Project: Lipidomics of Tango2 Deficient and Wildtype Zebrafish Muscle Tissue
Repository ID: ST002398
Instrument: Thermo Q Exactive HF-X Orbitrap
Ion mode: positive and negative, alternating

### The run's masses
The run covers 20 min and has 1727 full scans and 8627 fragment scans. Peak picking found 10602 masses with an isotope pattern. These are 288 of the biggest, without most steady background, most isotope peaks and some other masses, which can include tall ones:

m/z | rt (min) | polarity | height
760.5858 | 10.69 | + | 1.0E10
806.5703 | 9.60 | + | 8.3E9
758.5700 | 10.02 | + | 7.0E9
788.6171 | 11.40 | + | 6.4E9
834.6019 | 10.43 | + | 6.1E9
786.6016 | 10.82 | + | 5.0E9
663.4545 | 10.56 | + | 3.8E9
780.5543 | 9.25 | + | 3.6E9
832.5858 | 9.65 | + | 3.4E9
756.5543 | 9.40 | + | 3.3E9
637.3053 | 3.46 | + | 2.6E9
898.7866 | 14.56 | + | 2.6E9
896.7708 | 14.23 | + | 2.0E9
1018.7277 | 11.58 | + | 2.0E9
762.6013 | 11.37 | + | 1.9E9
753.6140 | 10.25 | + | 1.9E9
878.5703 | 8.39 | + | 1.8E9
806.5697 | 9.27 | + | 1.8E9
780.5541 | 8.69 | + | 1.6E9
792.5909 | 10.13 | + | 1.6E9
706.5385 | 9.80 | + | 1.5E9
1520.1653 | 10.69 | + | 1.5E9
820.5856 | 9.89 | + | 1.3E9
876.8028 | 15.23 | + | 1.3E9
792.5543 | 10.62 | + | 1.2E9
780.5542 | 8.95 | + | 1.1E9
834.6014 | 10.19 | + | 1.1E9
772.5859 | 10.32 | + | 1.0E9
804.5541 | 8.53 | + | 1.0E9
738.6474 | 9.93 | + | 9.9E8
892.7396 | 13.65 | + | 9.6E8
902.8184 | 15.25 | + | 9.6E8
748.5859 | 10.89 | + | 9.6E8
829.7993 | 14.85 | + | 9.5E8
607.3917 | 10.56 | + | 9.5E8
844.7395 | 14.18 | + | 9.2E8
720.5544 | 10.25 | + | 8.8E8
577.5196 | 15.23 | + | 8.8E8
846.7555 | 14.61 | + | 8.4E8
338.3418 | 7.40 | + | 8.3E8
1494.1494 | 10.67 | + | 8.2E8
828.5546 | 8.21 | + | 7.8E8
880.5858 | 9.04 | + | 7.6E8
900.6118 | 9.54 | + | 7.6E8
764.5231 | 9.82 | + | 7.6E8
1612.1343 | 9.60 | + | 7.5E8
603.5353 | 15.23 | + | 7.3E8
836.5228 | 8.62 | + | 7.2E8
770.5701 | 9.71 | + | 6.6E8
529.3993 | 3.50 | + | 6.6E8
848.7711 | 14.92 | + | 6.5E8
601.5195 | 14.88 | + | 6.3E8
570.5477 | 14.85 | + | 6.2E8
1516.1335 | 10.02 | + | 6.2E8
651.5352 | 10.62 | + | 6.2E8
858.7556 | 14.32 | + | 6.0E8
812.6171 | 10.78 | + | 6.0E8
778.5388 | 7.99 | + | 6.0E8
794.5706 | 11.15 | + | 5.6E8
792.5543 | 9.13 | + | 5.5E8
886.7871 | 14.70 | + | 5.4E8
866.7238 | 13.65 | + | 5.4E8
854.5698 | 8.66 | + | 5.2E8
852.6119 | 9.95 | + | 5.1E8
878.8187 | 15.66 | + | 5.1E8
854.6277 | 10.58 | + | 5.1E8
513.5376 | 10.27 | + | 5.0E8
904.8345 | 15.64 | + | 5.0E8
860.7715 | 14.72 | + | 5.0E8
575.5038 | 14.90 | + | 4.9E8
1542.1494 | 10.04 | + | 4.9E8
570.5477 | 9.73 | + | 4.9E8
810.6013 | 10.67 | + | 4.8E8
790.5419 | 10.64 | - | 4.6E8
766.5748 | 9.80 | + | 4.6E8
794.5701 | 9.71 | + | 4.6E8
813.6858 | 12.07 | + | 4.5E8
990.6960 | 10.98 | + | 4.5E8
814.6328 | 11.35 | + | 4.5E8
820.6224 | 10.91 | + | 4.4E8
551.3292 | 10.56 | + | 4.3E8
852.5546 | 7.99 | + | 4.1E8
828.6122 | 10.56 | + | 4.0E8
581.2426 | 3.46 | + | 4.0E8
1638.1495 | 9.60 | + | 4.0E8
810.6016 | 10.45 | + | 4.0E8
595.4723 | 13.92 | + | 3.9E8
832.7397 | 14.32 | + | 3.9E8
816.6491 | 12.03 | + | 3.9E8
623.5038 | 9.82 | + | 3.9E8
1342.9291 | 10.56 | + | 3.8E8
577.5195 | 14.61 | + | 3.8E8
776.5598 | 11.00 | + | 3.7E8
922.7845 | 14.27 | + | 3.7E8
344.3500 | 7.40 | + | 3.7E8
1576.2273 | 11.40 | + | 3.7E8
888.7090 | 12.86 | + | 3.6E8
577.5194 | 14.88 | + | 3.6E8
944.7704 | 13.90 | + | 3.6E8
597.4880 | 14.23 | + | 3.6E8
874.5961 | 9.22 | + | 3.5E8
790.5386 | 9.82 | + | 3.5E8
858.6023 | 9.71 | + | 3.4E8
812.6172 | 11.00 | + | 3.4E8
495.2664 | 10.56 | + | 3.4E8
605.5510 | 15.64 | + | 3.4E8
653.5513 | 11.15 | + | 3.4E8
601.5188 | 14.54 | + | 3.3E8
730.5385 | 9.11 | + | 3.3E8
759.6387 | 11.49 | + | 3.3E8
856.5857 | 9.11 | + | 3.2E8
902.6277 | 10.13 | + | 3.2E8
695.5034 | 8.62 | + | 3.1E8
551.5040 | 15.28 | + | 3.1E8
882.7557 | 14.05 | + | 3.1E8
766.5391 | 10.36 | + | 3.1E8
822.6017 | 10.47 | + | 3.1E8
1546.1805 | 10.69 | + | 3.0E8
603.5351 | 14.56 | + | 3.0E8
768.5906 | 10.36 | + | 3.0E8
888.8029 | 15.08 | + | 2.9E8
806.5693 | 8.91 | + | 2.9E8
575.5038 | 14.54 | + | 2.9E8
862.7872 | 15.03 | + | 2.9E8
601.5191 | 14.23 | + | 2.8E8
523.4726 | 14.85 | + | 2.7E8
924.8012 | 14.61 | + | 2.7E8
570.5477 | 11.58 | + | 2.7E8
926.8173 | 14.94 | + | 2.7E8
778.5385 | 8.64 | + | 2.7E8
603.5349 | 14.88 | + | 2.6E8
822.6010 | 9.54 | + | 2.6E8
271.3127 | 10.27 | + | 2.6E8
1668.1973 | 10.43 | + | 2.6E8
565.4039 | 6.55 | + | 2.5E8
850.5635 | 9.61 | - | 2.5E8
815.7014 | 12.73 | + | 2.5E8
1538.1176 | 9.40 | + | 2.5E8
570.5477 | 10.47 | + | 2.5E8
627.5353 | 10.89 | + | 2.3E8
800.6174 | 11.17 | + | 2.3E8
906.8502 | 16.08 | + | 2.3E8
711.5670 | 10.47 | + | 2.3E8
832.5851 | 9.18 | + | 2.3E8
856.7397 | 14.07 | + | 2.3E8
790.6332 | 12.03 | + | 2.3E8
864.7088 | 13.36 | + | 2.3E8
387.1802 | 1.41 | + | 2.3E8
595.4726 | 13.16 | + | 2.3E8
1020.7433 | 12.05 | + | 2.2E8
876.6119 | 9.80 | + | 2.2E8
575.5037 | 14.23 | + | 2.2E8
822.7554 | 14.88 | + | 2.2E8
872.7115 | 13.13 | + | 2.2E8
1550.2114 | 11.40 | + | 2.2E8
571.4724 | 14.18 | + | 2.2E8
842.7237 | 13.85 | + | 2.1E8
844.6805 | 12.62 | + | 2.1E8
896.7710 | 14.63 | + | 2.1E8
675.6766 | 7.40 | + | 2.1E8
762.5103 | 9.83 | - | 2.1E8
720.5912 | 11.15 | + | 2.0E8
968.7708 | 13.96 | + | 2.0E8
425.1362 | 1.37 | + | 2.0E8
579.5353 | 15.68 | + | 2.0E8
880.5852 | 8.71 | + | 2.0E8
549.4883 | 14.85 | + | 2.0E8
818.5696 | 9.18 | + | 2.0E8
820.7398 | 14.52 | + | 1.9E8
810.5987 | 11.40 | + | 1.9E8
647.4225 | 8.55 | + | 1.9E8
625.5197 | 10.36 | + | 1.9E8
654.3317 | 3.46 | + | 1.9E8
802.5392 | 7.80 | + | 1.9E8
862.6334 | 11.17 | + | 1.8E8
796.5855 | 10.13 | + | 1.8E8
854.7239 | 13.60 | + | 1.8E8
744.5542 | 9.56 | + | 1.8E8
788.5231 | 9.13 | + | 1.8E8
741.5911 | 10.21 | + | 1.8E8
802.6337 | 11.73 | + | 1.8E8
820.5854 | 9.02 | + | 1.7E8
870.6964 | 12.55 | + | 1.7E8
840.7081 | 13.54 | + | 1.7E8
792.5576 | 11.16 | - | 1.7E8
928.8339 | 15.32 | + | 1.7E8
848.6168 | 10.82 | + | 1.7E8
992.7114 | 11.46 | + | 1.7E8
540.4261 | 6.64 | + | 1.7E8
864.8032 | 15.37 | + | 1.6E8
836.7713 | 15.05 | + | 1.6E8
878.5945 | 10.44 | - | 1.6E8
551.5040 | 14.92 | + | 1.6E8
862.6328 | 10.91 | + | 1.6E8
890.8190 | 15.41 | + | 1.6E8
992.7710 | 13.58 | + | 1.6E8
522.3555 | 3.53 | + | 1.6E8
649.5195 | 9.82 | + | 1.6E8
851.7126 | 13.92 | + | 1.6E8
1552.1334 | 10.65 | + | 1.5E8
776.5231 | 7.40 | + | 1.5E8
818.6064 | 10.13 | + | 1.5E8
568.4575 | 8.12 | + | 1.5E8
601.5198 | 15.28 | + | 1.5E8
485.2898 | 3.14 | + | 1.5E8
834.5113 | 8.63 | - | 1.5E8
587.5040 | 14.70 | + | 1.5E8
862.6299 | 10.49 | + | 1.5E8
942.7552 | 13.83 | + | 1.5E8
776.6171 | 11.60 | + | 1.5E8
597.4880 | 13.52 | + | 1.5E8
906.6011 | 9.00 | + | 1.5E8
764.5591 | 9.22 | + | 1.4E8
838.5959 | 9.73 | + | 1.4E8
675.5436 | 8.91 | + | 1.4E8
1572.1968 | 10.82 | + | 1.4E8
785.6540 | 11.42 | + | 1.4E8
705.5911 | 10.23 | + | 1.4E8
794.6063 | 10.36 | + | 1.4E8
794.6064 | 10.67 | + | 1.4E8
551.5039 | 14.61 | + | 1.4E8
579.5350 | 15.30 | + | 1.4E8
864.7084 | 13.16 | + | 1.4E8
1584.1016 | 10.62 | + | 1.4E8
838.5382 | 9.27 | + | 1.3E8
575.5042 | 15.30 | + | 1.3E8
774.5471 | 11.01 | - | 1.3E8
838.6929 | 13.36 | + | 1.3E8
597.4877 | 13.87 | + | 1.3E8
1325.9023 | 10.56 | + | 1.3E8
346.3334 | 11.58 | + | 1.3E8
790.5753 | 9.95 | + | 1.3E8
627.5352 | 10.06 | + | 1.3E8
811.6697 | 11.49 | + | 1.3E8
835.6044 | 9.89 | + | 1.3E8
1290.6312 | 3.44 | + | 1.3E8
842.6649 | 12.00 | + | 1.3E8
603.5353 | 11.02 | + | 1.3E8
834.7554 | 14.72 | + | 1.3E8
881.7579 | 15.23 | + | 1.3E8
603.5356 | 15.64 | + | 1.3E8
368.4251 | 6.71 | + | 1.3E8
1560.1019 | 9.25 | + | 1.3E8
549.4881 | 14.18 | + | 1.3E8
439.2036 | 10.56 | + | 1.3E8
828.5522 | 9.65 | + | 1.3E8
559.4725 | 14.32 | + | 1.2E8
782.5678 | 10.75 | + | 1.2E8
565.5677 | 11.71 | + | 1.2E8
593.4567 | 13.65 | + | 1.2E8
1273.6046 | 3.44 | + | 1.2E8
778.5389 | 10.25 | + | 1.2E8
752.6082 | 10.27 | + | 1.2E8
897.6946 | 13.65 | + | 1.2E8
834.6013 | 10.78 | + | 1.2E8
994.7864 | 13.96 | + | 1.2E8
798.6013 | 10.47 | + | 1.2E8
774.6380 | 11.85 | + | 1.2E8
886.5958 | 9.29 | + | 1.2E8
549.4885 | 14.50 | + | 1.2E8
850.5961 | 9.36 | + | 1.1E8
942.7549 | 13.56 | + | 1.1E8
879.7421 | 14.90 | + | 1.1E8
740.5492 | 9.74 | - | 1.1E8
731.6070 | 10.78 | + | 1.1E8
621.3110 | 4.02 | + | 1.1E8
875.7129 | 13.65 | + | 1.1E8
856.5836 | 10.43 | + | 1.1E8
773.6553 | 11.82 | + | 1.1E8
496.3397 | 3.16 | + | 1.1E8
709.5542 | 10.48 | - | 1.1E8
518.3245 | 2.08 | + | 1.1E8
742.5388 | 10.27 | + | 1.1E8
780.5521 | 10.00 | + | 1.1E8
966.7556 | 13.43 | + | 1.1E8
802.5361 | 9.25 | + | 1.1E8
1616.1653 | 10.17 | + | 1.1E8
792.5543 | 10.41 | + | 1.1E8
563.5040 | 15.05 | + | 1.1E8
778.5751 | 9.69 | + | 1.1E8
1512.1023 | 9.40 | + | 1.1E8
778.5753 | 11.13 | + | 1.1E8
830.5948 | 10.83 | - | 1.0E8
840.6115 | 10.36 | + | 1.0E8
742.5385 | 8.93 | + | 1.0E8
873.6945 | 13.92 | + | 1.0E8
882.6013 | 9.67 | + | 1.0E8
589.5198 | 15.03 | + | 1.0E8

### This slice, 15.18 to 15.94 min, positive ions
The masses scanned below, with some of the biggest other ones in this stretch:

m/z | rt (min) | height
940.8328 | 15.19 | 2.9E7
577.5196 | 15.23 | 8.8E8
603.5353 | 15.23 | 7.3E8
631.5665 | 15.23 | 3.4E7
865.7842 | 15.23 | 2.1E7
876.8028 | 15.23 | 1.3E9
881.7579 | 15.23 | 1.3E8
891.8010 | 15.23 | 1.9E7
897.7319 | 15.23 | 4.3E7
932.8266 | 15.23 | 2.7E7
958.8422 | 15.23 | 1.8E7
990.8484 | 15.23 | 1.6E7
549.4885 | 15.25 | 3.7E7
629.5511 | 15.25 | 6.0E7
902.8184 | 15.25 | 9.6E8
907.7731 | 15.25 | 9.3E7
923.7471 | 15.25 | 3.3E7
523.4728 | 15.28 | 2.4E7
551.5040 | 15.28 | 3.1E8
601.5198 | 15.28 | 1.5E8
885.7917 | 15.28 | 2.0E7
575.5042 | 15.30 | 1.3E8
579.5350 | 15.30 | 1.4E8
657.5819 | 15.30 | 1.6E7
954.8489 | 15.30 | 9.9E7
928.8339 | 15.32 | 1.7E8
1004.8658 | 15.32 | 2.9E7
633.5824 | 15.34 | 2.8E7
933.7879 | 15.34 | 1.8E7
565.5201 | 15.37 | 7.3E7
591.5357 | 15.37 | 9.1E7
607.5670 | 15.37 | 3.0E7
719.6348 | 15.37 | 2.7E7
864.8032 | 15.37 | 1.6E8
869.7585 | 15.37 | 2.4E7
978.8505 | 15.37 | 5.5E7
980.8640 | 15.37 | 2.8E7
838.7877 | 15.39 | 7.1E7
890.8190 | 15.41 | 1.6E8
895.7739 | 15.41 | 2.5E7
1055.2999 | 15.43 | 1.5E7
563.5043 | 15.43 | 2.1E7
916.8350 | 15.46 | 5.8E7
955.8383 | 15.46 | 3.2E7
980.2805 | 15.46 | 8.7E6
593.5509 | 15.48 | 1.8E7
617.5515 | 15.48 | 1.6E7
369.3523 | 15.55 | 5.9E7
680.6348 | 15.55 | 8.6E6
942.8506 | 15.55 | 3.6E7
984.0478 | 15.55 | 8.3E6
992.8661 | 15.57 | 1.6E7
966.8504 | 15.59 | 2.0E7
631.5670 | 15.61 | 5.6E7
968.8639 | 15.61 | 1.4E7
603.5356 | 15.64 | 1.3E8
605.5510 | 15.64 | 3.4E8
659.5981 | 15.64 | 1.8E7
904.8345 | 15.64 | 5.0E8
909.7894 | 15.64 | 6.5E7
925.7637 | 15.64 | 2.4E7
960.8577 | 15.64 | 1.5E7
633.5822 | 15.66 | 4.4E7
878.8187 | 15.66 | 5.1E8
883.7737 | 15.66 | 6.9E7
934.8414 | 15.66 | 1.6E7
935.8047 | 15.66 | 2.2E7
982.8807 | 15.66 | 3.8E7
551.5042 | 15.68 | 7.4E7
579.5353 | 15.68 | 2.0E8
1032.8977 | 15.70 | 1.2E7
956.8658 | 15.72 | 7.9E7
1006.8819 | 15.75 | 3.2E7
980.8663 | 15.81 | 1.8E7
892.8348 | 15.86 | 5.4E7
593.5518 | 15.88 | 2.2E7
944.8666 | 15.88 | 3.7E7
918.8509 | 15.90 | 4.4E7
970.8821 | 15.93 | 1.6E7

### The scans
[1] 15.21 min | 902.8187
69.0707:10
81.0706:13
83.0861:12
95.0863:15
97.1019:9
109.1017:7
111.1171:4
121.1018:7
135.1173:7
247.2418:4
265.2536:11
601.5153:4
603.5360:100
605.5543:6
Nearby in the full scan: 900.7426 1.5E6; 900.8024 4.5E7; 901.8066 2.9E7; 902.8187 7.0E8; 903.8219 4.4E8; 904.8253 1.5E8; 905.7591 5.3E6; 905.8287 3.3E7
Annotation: [M+NH4]+ of TG 54:3, C57H104O6 (rule-based lipid annotation).
Peaks: 69.0707: C5H9+ | 81.0706: C6H9+ | 83.0861: C6H11+ | 95.0863: C7H11+ | 97.1019: C7H13+ | 109.1017: C8H13+ | 111.1171: C8H15+ | 121.1018: C9H13+ | 135.1173: C10H15+ | 247.2418: C18H31+ | 265.2536: C18H33O+ | 603.5360: C39H71O4+ | 605.5543: C39H73O4+

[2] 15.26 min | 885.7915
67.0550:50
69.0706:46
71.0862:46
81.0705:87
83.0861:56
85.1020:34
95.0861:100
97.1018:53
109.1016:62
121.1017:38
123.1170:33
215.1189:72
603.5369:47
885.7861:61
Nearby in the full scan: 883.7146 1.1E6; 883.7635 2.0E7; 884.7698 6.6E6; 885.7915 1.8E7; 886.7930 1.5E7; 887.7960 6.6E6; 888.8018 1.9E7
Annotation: Elutes with scan 1, and the two masses fit one molecule, C57H104O6, as [M+NH4]+ there and [M+H]+ here. From this scan alone: Small ions: 123.1170 C9H15+, 121.1017 C9H13+, 109.1016 C8H13+, 97.1018 C7H13+, 95.0861 C7H11+, 85.1020 C6H13+, 83.0861 C6H11+, 81.0705 C6H9+, 71.0862 C5H11+, 69.0706 C5H9+, 67.0550 C5H7+.

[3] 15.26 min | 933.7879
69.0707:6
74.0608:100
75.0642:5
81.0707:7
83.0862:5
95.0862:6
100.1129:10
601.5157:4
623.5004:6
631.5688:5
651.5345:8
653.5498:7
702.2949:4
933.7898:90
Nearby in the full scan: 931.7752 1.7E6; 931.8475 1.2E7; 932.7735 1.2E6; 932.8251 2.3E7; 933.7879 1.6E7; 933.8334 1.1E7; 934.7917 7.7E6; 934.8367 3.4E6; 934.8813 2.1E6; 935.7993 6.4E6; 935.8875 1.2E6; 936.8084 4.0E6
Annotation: The ion is C59H106NaO6+. This ion alone may not settle the call. Some main peaks are unassigned, so the spectrum may be mixed.

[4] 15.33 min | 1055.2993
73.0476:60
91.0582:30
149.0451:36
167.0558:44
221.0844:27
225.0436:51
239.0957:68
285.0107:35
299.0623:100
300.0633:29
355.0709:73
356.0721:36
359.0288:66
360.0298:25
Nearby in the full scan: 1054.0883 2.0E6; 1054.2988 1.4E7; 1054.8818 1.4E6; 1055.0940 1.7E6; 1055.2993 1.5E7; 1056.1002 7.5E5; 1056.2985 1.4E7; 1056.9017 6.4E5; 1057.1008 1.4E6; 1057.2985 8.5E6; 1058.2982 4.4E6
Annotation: No annotation.

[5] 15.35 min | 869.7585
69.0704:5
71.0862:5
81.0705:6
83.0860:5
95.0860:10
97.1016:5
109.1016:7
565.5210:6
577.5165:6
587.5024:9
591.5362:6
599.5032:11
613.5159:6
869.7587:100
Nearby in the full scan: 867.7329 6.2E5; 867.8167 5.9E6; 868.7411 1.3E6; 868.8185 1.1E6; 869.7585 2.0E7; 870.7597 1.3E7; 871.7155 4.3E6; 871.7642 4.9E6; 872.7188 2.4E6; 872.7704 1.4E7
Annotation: Likely formula C54H102O6 ([M+Na]+, ion C54H102NaO6+). Estimated probability 0.91.
Peaks: 69.0704: C5H9+ | 71.0862: C5H11+ | 81.0705: C6H9+ | 83.0860: C6H11+ | 95.0860: C7H11+ | 97.1016: C7H13+ | 109.1016: C8H13+ | 577.5165: C35H70NaO4+ | 587.5024: C36H68NaO4+ | 599.5032: C37H68NaO4+ | 869.7587: C54H102NaO6+ precursor

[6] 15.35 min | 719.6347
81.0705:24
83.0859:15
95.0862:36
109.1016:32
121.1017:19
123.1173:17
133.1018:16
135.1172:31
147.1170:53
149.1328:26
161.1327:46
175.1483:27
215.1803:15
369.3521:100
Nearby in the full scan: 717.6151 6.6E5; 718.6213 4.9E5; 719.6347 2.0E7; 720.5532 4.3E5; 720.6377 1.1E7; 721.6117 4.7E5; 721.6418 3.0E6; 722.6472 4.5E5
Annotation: [M+H]+ of C49H82O3; a weak lead is CCCCCc1oc(CCCCCCCCCCC(=O)OC2CCC3(C)C(=CCC4C3CCC3(C)C(C(C)CCCC(C)C)CCC43)C2)c(C)c1C or something close to it. Estimated probability 0.51. Class: Steroids and steroid derivatives.
Ranked candidates for C49H82O3 [M+H]+: CCCCCc1oc(CCCCCCCCCCC(=O)OC2CCC3(C)C(=CCC4C3CCC3(C)C(C(C)CCCC(C)C)CCC43)C2)c(C)c1C (0.22) | CCCc1oc(CCCCCCCCCCCCC(=O)OC2CCC3(C)C(=CCC4C3CCC3(C)C(C(C)CCCC(C)C)CCC43)C2)c(C)c1C (0.11) | something else (0.67)
Peaks: 81.0705: C6H9+ | 83.0859: C6H11+ | 95.0862: C7H11+ | 109.1016: C8H13+ | 121.1017: C9H13+ | 123.1173: C9H15+ | 133.1018: C10H13+ | 135.1172: C10H15+ | 147.1170: C11H15+ | 149.1328: C11H17+ | 161.1327: C12H17+ | 175.1483: C13H19+ | 215.1803: C16H23+ | 369.3521: C27H45+

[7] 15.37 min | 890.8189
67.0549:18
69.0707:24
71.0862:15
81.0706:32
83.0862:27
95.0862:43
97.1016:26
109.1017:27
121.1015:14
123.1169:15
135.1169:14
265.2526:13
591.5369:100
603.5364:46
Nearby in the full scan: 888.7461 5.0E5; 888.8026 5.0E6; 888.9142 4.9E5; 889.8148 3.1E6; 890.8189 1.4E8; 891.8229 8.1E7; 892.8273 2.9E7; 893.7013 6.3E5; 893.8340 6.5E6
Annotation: triacylglycerol; TG 53:2; C56H104O6; [M+NH4]+.
Peaks: 67.0549: C5H7+ | 69.0707: C5H9+ | 71.0862: C5H11+ | 81.0706: C6H9+ | 83.0862: C6H11+ | 95.0862: C7H11+ | 97.1016: C7H13+ | 109.1017: C8H13+ | 121.1015: C9H13+ | 123.1169: C9H15+ | 135.1169: C10H15+ | 265.2526: C18H33O+ | 591.5369: C38H71O4+ | 603.5364: C39H71O4+

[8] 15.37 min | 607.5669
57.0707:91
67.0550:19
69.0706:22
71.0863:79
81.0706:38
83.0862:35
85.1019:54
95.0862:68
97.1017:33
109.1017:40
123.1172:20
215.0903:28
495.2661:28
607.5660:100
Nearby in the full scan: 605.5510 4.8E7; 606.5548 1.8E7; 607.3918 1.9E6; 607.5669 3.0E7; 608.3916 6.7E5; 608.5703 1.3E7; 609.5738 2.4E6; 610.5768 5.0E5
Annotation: Likely formula C39H76O5 ([M+H-H2O]+, ion C39H75O4+). Estimated probability 0.87.
Peaks: 57.0707: C4H9+ | 67.0550: C5H7+ | 69.0706: C5H9+ | 71.0863: C5H11+ | 81.0706: C6H9+ | 83.0862: C6H11+ | 85.1019: C6H13+ | 95.0862: C7H11+ | 97.1017: C7H13+ | 109.1017: C8H13+ | 123.1172: C9H15+ | 607.5660: C39H75O4+ precursor

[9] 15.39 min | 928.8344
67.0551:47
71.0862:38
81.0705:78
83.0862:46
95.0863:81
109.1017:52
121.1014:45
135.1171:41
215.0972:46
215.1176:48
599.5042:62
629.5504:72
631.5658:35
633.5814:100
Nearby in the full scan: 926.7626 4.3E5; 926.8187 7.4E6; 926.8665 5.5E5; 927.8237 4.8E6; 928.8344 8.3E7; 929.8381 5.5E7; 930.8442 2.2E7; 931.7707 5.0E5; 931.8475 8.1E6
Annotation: Level 3: TG 56:4 | C59H106O6 | [M+NH4]+.
Peaks: 67.0551: C5H7+ | 71.0862: C5H11+ | 81.0705: C6H9+ | 83.0862: C6H11+ | 95.0863: C7H11+ | 109.1017: C8H13+ | 121.1014: C9H13+ | 135.1171: C10H15+ | 599.5042: C39H67O4+ | 629.5504: C41H73O4+ | 631.5658: C41H75O4+ | 633.5814: C41H77O4+

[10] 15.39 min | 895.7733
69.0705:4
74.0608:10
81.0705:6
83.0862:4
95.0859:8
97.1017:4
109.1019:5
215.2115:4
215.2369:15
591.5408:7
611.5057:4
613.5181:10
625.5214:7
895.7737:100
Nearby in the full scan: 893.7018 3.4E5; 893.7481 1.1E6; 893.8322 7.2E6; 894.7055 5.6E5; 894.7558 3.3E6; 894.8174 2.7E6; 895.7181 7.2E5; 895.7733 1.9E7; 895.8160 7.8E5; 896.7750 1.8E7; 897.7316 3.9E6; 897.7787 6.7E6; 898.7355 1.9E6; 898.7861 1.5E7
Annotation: Elutes with scan 7, and the two masses fit one molecule, C56H104O6, as [M+NH4]+ there and [M+Na]+ here. So this ion is probably C56H104NaO6+.
Peaks: 69.0705: C5H9+ | 81.0705: C6H9+ | 83.0862: C6H11+ | 95.0859: C7H11+ | 97.1017: C7H13+ | 109.1019: C8H13+ | 215.2369: C14H31O+ | 611.5057: C38H68NaO4+ | 613.5181: C38H70NaO4+ | 625.5214: C39H70NaO4+ | 895.7737: C56H104NaO6+ precursor

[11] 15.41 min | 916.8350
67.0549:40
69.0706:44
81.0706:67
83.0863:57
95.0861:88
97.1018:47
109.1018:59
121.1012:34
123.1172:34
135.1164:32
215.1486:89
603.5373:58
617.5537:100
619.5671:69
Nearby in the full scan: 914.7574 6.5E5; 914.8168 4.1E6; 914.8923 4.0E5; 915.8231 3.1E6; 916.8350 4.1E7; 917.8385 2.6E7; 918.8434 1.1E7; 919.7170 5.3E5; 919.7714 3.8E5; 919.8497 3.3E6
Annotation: Level 3: TG 55:3 | C58H106O6 | [M+NH4]+. Sum composition; the individual chains are not resolved.
Peaks: 67.0549: C5H7+ | 69.0706: C5H9+ | 81.0706: C6H9+ | 83.0863: C6H11+ | 95.0861: C7H11+ | 97.1018: C7H13+ | 109.1018: C8H13+ | 121.1012: C9H13+ | 123.1172: C9H15+ | 603.5373: C39H71O4+ | 617.5537: C40H73O4+ | 619.5671: C40H75O4+

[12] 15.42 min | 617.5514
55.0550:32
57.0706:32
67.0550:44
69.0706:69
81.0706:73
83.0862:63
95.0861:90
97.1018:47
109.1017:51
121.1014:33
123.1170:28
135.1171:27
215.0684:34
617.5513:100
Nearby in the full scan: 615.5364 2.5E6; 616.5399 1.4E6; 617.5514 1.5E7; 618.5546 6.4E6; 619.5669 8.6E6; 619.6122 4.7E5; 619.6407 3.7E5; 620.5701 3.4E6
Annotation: Appears at about the same time as scan 11, which has this ion among its fragments, so it may be a piece formed before the scan. Without that clue: Best ion formula, uncertain: C40H73O4+.
Peaks: 55.0550: C4H7+ | 57.0706: C4H9+ | 67.0550: C5H7+ | 69.0706: C5H9+ | 81.0706: C6H9+ | 83.0862: C6H11+ | 95.0861: C7H11+ | 97.1018: C7H13+ | 109.1017: C8H13+ | 121.1014: C9H13+ | 123.1170: C9H15+ | 135.1171: C10H15+ | 617.5513: C40H73O4+ precursor

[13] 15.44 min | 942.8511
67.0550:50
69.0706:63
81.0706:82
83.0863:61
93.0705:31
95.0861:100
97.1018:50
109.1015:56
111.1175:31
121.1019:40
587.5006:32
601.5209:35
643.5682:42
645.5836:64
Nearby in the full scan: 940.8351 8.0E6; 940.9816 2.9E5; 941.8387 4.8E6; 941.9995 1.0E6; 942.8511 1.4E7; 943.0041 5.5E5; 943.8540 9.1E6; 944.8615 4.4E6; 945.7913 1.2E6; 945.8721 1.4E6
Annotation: Best ion formula, uncertain: C60H112NO6+. Estimated probability 0.81.
Peaks: 67.0550: C5H7+ | 69.0706: C5H9+ | 81.0706: C6H9+ | 83.0863: C6H11+ | 93.0705: C7H9+ | 95.0861: C7H11+ | 97.1018: C7H13+ | 109.1015: C8H13+ | 111.1175: C8H15+ | 121.1019: C9H13+ | 601.5209: C39H69O4+ | 643.5682: C42H75O4+ | 645.5836: C42H77O4+

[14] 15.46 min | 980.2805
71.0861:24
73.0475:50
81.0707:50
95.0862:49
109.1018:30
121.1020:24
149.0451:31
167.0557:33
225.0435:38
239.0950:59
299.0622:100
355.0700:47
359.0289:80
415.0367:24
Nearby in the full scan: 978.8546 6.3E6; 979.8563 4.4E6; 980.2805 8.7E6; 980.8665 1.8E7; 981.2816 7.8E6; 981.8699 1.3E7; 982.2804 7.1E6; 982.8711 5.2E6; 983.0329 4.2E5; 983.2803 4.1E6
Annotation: Small ions: 121.1020 C9H13+, 109.1018 C8H13+, 95.0862 C7H11+, 81.0707 C6H9+, 71.0861 C5H11+. The spectrum may be mixed.

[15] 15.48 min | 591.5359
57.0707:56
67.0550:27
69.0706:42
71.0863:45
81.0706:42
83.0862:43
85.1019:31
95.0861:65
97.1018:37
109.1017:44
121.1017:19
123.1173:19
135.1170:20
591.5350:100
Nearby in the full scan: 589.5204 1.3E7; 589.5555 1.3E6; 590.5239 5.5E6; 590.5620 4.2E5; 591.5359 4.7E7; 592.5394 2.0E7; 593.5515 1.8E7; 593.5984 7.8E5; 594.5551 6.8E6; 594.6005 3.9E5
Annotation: Elutes with scan 7, whose fragments include this mass, so it may be a piece formed before the scan. Going by this scan only: The ion is C38H71O4+. Estimated probability 1.00.
Peaks: 57.0707: C4H9+ | 67.0550: C5H7+ | 69.0706: C5H9+ | 71.0863: C5H11+ | 81.0706: C6H9+ | 83.0862: C6H11+ | 85.1019: C6H13+ | 95.0861: C7H11+ | 97.1018: C7H13+ | 109.1017: C8H13+ | 121.1017: C9H13+ | 123.1173: C9H15+ | 135.1170: C10H15+ | 591.5350: C38H71O4+ precursor

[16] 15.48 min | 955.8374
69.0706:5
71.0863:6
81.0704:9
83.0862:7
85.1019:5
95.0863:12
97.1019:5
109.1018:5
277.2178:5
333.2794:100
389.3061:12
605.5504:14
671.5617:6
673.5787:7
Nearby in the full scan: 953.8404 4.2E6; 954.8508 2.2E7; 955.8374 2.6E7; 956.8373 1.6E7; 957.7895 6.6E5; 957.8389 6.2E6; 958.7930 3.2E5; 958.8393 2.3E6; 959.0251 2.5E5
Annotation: Small ions: 109.1018 C8H13+, 97.1019 C7H13+, 95.0863 C7H11+, 83.0862 C6H11+, 81.0704 C6H9+, 71.0863 C5H11+, 69.0706 C5H9+.

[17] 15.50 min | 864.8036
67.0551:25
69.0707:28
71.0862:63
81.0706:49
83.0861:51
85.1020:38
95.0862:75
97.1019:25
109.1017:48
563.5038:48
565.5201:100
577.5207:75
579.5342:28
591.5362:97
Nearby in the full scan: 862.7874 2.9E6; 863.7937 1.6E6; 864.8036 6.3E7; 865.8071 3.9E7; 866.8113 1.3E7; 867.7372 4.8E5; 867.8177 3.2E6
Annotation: Comes out with scan 5, and the two masses fit one molecule, C54H102O6, as [M+Na]+ there and [M+NH4]+ here. That would make the ion C54H106NO6+.
Peaks: 67.0551: C5H7+ | 69.0707: C5H9+ | 71.0862: C5H11+ | 81.0706: C6H9+ | 83.0861: C6H11+ | 85.1020: C6H13+ | 95.0862: C7H11+ | 97.1019: C7H13+ | 109.1017: C8H13+ | 563.5038: C36H67O4+ | 565.5201: C36H69O4+ | 577.5207: C37H69O4+ | 579.5342: C37H71O4+ | 591.5362: C38H71O4+

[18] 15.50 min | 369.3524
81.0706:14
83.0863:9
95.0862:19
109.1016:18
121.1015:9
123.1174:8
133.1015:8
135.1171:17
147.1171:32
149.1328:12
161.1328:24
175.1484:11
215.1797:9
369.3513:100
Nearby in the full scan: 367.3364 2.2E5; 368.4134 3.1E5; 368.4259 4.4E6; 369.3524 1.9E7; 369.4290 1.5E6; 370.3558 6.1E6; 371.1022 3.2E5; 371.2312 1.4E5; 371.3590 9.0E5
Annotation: The ion is C27H45+. Estimated probability 1.00.
Peaks: 81.0706: C6H9+ | 83.0863: C6H11+ | 95.0862: C7H11+ | 109.1016: C8H13+ | 121.1015: C9H13+ | 123.1174: C9H15+ | 133.1015: C10H13+ | 135.1171: C10H15+ | 147.1171: C11H15+ | 149.1328: C11H17+ | 161.1328: C12H17+ | 175.1484: C13H19+ | 215.1797: C16H23+ | 369.3513: C27H45+ precursor

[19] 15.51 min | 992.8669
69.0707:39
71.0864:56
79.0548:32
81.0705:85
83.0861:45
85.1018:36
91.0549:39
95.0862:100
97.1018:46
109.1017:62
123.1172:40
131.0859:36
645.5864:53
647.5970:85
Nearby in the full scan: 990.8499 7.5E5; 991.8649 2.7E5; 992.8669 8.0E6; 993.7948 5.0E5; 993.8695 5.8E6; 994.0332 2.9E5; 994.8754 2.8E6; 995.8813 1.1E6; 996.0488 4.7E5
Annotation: Lipid: TG 61:7 (C64H110O6, [M+NH4]+).
Peaks: 69.0707: C5H9+ | 71.0864: C5H11+ | 79.0548: C6H7+ | 81.0705: C6H9+ | 83.0861: C6H11+ | 85.1018: C6H13+ | 91.0549: C7H7+ | 95.0862: C7H11+ | 97.1018: C7H13+ | 109.1017: C8H13+ | 123.1172: C9H15+ | 131.0859: C10H11+ | 645.5864: C42H77O4+ | 647.5970: C42H79O4+

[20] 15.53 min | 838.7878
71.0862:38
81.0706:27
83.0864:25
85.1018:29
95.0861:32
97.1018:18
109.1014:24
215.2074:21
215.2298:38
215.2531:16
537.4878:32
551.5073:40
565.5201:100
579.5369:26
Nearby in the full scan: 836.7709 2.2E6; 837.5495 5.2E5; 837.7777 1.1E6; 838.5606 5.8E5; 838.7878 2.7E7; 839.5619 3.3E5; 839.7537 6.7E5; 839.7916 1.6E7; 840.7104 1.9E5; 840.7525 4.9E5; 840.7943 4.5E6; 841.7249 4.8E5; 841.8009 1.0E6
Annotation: Level 3: TG 49:0 | C52H100O6 | [M+NH4]+. Sum composition; the individual chains are not resolved.
Peaks: 71.0862: C5H11+ | 81.0706: C6H9+ | 83.0864: C6H11+ | 85.1018: C6H13+ | 95.0861: C7H11+ | 97.1018: C7H13+ | 109.1014: C8H13+ | 537.4878: C34H65O4+ | 551.5073: C35H67O4+ | 565.5201: C36H69O4+ | 579.5369: C37H71O4+

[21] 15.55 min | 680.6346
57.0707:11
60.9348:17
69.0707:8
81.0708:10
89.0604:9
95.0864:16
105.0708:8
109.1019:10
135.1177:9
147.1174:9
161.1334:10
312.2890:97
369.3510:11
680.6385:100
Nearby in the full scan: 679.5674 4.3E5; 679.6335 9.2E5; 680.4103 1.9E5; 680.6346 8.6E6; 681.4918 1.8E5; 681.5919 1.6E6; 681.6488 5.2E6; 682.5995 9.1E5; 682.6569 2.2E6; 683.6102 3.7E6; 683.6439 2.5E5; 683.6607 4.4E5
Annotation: Small ions: 161.1334 C12H17+, 147.1174 C11H15+, 135.1177 C10H15+, 109.1019 C8H13+, 105.0708 C8H9+, 95.0864 C7H11+, 89.0604 C4H9O2+, 81.0708 C6H9+, 69.0707 C5H9+, 57.0707 C4H9+.

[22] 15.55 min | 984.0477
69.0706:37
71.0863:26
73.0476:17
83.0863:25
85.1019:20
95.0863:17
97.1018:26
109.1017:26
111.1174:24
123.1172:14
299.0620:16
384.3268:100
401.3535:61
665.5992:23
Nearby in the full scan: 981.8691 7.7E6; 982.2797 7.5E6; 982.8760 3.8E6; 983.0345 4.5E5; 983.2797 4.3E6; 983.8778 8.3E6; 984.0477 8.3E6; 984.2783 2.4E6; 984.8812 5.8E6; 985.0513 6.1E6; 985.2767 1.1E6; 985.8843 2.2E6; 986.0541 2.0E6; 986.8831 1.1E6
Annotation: Small ions: 123.1172 C9H15+, 111.1174 C8H15+, 109.1017 C8H13+, 97.1018 C7H13+, 95.0863 C7H11+, 85.1019 C6H13+, 83.0863 C6H11+, 71.0863 C5H11+, 69.0706 C5H9+. The spectrum may be mixed.

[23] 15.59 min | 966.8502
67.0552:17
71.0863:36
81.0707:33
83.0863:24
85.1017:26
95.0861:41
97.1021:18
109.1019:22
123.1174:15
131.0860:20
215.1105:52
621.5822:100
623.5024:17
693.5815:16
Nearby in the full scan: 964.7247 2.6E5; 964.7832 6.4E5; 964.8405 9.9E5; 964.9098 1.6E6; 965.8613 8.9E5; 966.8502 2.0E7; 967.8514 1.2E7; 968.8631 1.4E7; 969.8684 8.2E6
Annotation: Level 3: TG 59:6 | C62H108O6 | [M+NH4]+. Only the total of carbons and double bonds is known.
Peaks: 67.0552: C5H7+ | 71.0863: C5H11+ | 81.0707: C6H9+ | 83.0863: C6H11+ | 85.1017: C6H13+ | 95.0861: C7H11+ | 97.1021: C7H13+ | 109.1019: C8H13+ | 123.1174: C9H15+ | 131.0860: C10H11+ | 621.5822: C40H77O4+ | 693.5815: C46H77O4+

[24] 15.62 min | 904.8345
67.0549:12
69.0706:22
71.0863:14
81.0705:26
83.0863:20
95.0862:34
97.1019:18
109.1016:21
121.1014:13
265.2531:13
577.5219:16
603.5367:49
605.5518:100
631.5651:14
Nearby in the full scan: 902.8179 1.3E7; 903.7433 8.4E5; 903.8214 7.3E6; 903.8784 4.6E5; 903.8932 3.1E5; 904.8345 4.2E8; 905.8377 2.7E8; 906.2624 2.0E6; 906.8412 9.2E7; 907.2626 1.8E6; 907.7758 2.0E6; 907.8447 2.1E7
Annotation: Lipid: TG 54:2 (C57H106O6, [M+NH4]+).
Peaks: 67.0549: C5H7+ | 69.0706: C5H9+ | 71.0863: C5H11+ | 81.0705: C6H9+ | 83.0863: C6H11+ | 95.0862: C7H11+ | 97.1019: C7H13+ | 109.1016: C8H13+ | 121.1014: C9H13+ | 265.2531: C18H33O+ | 577.5219: C37H69O4+ | 603.5367: C39H71O4+ | 605.5518: C39H73O4+

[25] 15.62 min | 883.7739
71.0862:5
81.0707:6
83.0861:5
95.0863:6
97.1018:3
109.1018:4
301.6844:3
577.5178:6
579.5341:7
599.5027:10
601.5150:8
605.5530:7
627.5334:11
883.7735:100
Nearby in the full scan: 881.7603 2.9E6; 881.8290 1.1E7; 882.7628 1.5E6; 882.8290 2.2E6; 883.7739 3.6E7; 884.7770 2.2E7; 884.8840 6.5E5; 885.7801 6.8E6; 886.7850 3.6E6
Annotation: Likely formula C55H104O6 ([M+Na]+, ion C55H104NaO6+). Estimated probability 0.94.
Peaks: 71.0862: C5H11+ | 81.0707: C6H9+ | 83.0861: C6H11+ | 95.0863: C7H11+ | 97.1018: C7H13+ | 109.1018: C8H13+ | 577.5178: C35H70NaO4+ | 599.5027: C37H68NaO4+ | 627.5334: C39H72NaO4+ | 883.7735: C55H104NaO6+ precursor

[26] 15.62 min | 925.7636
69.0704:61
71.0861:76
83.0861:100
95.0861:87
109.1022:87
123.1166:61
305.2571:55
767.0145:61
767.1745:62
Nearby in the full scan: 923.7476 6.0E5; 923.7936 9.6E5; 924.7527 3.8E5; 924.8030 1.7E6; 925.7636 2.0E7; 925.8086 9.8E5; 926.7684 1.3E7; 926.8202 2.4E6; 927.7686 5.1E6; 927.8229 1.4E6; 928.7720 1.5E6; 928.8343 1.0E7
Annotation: Comes out with scan 24, and the two masses fit one molecule, C57H106O6, as [M+NH4]+ there and [M+K]+ here. That would make the ion C57H106KO6+.
Peaks: 69.0704: C5H9+ | 71.0861: C5H11+ | 83.0861: C6H11+ | 95.0861: C7H11+ | 109.1022: C8H13+ | 123.1166: C9H15+

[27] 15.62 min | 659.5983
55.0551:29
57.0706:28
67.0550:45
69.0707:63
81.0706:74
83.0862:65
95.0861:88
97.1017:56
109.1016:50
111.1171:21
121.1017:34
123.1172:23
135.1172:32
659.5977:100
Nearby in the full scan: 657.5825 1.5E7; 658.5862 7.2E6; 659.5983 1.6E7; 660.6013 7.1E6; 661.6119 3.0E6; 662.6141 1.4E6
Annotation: The ion is C43H79O4+. Estimated probability 0.95.
Peaks: 55.0551: C4H7+ | 57.0706: C4H9+ | 67.0550: C5H7+ | 69.0707: C5H9+ | 81.0706: C6H9+ | 83.0862: C6H11+ | 95.0861: C7H11+ | 97.1017: C7H13+ | 109.1016: C8H13+ | 111.1171: C8H15+ | 121.1017: C9H13+ | 123.1172: C9H15+ | 135.1172: C10H15+ | 659.5977: C43H79O4+ precursor

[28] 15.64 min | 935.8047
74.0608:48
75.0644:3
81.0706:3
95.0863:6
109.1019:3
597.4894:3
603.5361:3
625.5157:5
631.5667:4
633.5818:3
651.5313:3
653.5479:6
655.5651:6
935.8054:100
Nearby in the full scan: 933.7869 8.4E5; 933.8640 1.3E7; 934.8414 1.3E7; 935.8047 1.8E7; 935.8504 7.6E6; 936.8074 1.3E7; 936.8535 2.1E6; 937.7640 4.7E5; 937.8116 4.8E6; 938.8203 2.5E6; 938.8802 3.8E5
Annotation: The ion is C59H108NaO6+. This scan alone may not settle the call.

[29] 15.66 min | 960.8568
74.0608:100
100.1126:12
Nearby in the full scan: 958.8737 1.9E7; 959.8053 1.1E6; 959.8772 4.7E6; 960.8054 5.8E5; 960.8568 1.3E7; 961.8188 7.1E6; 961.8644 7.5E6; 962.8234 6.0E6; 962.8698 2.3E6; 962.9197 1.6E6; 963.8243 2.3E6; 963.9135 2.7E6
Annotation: Small ions: 100.1126 C6H14N+, 74.0608 C3H8NO+.

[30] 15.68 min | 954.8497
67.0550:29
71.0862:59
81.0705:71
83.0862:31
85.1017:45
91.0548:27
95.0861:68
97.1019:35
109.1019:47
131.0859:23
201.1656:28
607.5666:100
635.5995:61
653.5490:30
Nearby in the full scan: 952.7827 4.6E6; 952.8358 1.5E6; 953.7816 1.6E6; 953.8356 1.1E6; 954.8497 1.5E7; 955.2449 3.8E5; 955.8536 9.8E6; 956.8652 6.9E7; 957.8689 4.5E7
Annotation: The ion is C61H112NO6+. Estimated probability 0.98.
Peaks: 67.0550: C5H7+ | 71.0862: C5H11+ | 81.0705: C6H9+ | 83.0862: C6H11+ | 85.1017: C6H13+ | 91.0548: C7H7+ | 95.0861: C7H11+ | 97.1019: C7H13+ | 109.1019: C8H13+ | 131.0859: C10H11+ | 201.1656: C15H21+ | 607.5666: C39H75O4+ | 635.5995: C41H79O4+

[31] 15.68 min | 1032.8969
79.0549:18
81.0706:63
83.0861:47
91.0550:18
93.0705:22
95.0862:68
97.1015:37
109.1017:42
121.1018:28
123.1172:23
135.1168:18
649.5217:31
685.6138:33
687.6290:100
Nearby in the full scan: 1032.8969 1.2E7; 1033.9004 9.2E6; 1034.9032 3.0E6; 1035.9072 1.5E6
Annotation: Best ion formula, uncertain: C67H118NO6+.
Peaks: 79.0549: C6H7+ | 81.0706: C6H9+ | 83.0861: C6H11+ | 91.0550: C7H7+ | 93.0705: C7H9+ | 95.0862: C7H11+ | 97.1015: C7H13+ | 109.1017: C8H13+ | 121.1018: C9H13+ | 123.1172: C9H15+ | 135.1168: C10H15+ | 649.5217: C43H69O4+ | 685.6138: C45H81O4+ | 687.6290: C45H83O4+

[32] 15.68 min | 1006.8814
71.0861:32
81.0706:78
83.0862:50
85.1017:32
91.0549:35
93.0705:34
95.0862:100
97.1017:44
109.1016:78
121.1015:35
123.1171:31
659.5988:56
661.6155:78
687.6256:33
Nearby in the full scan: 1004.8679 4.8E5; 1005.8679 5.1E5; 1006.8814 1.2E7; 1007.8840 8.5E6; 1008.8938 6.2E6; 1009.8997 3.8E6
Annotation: Lipid: TG 62:7 (C65H112O6, [M+NH4]+).
Peaks: 71.0861: C5H11+ | 81.0706: C6H9+ | 83.0862: C6H11+ | 85.1017: C6H13+ | 91.0549: C7H7+ | 93.0705: C7H9+ | 95.0862: C7H11+ | 97.1017: C7H13+ | 109.1016: C8H13+ | 121.1015: C9H13+ | 123.1171: C9H15+ | 659.5988: C43H79O4+ | 661.6155: C43H81O4+

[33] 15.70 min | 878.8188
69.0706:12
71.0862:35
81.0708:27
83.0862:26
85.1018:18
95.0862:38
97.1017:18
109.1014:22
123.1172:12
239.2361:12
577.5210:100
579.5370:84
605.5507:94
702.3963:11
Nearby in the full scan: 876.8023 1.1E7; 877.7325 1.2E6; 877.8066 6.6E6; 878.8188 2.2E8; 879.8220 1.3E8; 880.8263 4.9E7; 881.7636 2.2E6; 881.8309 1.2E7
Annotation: Appears at about the same time as scan 25, and the two masses fit one molecule, C55H104O6, as [M+Na]+ there and [M+NH4]+ here. Lipid: TG 52:1 (C55H104O6, [M+NH4]+).
Peaks: 69.0706: C5H9+ | 71.0862: C5H11+ | 81.0708: C6H9+ | 83.0862: C6H11+ | 85.1018: C6H13+ | 95.0862: C7H11+ | 97.1017: C7H13+ | 109.1014: C8H13+ | 123.1172: C9H15+ | 577.5210: C37H69O4+ | 579.5370: C37H71O4+ | 605.5507: C39H73O4+

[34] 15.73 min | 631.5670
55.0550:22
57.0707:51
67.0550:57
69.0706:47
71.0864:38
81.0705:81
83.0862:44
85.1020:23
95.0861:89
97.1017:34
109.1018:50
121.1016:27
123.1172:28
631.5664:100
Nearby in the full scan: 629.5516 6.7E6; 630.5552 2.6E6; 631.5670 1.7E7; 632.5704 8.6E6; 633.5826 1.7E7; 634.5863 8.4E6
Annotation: Best ion formula, uncertain: C41H75O4+.
Peaks: 55.0550: C4H7+ | 57.0707: C4H9+ | 67.0550: C5H7+ | 69.0706: C5H9+ | 71.0864: C5H11+ | 81.0705: C6H9+ | 83.0862: C6H11+ | 85.1020: C6H13+ | 95.0861: C7H11+ | 97.1017: C7H13+ | 109.1018: C8H13+ | 121.1016: C9H13+ | 123.1172: C9H15+ | 631.5664: C41H75O4+ precursor

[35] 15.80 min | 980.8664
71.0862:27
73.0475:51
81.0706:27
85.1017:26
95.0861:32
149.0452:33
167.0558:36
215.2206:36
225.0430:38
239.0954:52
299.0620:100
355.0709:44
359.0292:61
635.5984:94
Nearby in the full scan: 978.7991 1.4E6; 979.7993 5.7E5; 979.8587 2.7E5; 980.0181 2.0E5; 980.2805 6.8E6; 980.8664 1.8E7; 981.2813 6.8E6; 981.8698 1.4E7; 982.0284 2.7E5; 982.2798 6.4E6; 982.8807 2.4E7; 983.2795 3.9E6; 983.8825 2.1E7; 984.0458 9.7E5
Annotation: Small ions: 95.0861 C7H11+, 85.1017 C6H13+, 81.0706 C6H9+, 71.0862 C5H11+.

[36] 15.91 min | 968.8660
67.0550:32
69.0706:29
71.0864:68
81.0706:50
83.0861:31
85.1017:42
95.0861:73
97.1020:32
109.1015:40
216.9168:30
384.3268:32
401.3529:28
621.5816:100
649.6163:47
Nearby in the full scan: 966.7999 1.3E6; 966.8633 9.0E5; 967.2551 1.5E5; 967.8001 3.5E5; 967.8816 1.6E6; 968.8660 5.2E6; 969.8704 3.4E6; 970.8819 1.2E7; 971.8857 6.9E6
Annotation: The ion is C62H114NO6+. Estimated probability 0.99.
Peaks: 67.0550: C5H7+ | 69.0706: C5H9+ | 71.0864: C5H11+ | 81.0706: C6H9+ | 83.0861: C6H11+ | 85.1017: C6H13+ | 95.0861: C7H11+ | 97.1020: C7H13+ | 109.1015: C8H13+ | 384.3268: C26H42NO+ | 621.5816: C40H77O4+ | 649.6163: C42H81O4+

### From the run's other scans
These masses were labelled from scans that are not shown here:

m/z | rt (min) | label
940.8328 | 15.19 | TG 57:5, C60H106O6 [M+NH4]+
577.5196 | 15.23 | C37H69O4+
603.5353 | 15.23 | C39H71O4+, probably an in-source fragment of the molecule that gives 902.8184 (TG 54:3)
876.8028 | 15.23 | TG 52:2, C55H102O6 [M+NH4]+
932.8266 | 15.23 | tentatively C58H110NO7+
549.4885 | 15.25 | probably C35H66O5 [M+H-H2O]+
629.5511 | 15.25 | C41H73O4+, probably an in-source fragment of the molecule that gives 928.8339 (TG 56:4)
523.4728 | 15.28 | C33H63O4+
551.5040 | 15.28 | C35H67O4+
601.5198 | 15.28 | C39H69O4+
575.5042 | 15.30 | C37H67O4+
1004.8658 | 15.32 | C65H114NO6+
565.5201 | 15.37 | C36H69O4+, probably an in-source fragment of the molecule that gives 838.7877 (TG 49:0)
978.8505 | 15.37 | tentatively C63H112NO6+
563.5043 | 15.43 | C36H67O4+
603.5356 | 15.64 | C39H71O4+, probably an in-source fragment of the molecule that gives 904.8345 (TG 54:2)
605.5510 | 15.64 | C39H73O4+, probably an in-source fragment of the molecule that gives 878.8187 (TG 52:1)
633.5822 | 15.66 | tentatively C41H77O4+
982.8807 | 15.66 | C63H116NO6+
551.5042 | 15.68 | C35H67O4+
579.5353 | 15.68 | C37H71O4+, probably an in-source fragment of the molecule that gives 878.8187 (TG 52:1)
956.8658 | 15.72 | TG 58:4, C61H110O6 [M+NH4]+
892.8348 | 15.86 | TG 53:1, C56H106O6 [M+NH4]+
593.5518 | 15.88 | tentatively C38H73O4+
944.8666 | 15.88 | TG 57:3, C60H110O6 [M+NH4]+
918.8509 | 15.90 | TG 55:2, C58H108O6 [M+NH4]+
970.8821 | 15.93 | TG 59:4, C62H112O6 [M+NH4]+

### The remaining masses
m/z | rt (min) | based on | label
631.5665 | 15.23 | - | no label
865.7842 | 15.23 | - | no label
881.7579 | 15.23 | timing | probably [M+Na]+ of the molecule that gives 876.8028 (TG 52:2)
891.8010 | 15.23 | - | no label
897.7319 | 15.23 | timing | probably [M+K]+ of the molecule that gives 876.8028 (TG 52:2)
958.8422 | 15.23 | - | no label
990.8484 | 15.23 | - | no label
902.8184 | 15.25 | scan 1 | TG 54:3, C57H104O6 [M+NH4]+
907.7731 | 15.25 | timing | probably [M+Na]+ of the molecule that gives 902.8184 (TG 54:3)
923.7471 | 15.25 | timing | probably [M+K]+ of the molecule that gives 902.8184 (TG 54:3)
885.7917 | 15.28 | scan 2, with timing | probably [M+H]+ of the molecule that gives 902.8184 (TG 54:3)
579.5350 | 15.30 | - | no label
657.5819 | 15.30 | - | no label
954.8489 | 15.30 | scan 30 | C61H112NO6+
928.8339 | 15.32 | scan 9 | TG 56:4, C59H106O6 [M+NH4]+
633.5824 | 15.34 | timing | probably an in-source fragment of the molecule that gives 928.8339 (TG 56:4)
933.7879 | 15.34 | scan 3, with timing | probably [M+Na]+ of the molecule that gives 928.8339 (TG 56:4)
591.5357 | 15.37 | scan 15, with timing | C38H71O4+, probably an in-source fragment of the molecule that gives 890.8190 (TG 53:2)
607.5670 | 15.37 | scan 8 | probably C39H76O5 [M+H-H2O]+
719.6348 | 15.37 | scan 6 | tentatively CCCCCc1oc(CCCCCCCCCCC(=O)OC2CCC3(C)C(=CCC4C3CCC3(C)C(C(C)CCCC(C)C)CCC43)C2)c(C)c1C or an isomer, C49H82O3 [M+H]+
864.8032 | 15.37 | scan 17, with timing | probably [M+NH4]+ of the molecule that gives 869.7585 (C54H102O6)
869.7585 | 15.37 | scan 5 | probably C54H102O6 [M+Na]+
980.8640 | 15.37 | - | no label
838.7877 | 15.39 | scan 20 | TG 49:0, C52H100O6 [M+NH4]+
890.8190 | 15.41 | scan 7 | TG 53:2, C56H104O6 [M+NH4]+
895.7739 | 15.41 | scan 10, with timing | probably [M+Na]+ of the molecule that gives 890.8190 (TG 53:2)
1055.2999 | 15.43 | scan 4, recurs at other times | no label (perhaps background, or a peak's tail)
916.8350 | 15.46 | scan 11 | TG 55:3, C58H106O6 [M+NH4]+
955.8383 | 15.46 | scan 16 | no label
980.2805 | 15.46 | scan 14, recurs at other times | no label (perhaps background, or a peak's tail)
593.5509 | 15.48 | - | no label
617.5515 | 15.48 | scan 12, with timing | C40H73O4+, probably an in-source fragment of the molecule that gives 916.8350 (TG 55:3)
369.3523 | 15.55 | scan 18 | C27H45+
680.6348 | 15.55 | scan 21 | no label
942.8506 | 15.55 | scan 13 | tentatively C60H112NO6+
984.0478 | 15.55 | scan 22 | no label
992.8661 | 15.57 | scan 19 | TG 61:7, C64H110O6 [M+NH4]+
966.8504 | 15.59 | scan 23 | TG 59:6, C62H108O6 [M+NH4]+
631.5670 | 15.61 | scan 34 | tentatively C41H75O4+
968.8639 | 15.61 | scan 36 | C62H114NO6+
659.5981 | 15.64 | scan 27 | C43H79O4+
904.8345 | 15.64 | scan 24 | TG 54:2, C57H106O6 [M+NH4]+
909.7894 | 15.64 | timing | probably [M+Na]+ of the molecule that gives 904.8345 (TG 54:2)
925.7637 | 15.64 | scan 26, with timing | probably [M+K]+ of the molecule that gives 904.8345 (TG 54:2)
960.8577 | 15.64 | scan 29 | no label
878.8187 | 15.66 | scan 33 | TG 52:1, C55H104O6 [M+NH4]+
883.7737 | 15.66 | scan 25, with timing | probably [M+Na]+ of the molecule that gives 878.8187 (TG 52:1)
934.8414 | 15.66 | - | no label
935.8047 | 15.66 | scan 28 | probably C59H108NaO6+
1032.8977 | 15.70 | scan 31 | tentatively C67H118NO6+
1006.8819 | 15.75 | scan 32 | TG 62:7, C65H112O6 [M+NH4]+
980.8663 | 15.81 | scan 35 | no label

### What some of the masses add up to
- At 15.23 min, 3 masses probably come from one molecule, TG 52:2 (C55H102O6): 876.8028 [M+NH4]+, 881.7579 [M+Na]+ and 897.7319 [M+K]+.
- At 15.25 min, 5 masses probably come from one molecule, TG 54:3 (C57H104O6): 902.8184 [M+NH4]+, 885.7917 [M+H]+, 907.7731 [M+Na]+, 923.7471 [M+K]+ and 603.5353 fragment.
- At 15.32 min, 4 masses probably come from one molecule, TG 56:4 (C59H106O6): 928.8339 [M+NH4]+, 933.7879 [M+Na]+, 629.5511 fragment and 633.5824 fragment.
- At 15.37 min, 2 masses probably come from one molecule, C54H102O6: 869.7585 [M+Na]+ and 864.8032 [M+NH4]+.
- At 15.39 min, 2 masses probably come from one molecule, TG 49:0 (C52H100O6): 838.7877 [M+NH4]+ and 565.5201 fragment.
- At 15.41 min, 3 masses probably come from one molecule, TG 53:2 (C56H104O6): 890.8190 [M+NH4]+, 895.7739 [M+Na]+ and 591.5357 fragment.
- At 15.46 min, 2 masses probably come from one molecule, TG 55:3 (C58H106O6): 916.8350 [M+NH4]+ and 617.5515 fragment.
- At 15.64 min, 4 masses probably come from one molecule, TG 54:2 (C57H106O6): 904.8345 [M+NH4]+, 909.7894 [M+Na]+, 925.7637 [M+K]+ and 603.5356 fragment.
- At 15.66 min, 4 masses probably come from one molecule, TG 52:1 (C55H104O6): 878.8187 [M+NH4]+, 883.7737 [M+Na]+, 579.5353 fragment and 605.5510 fragment.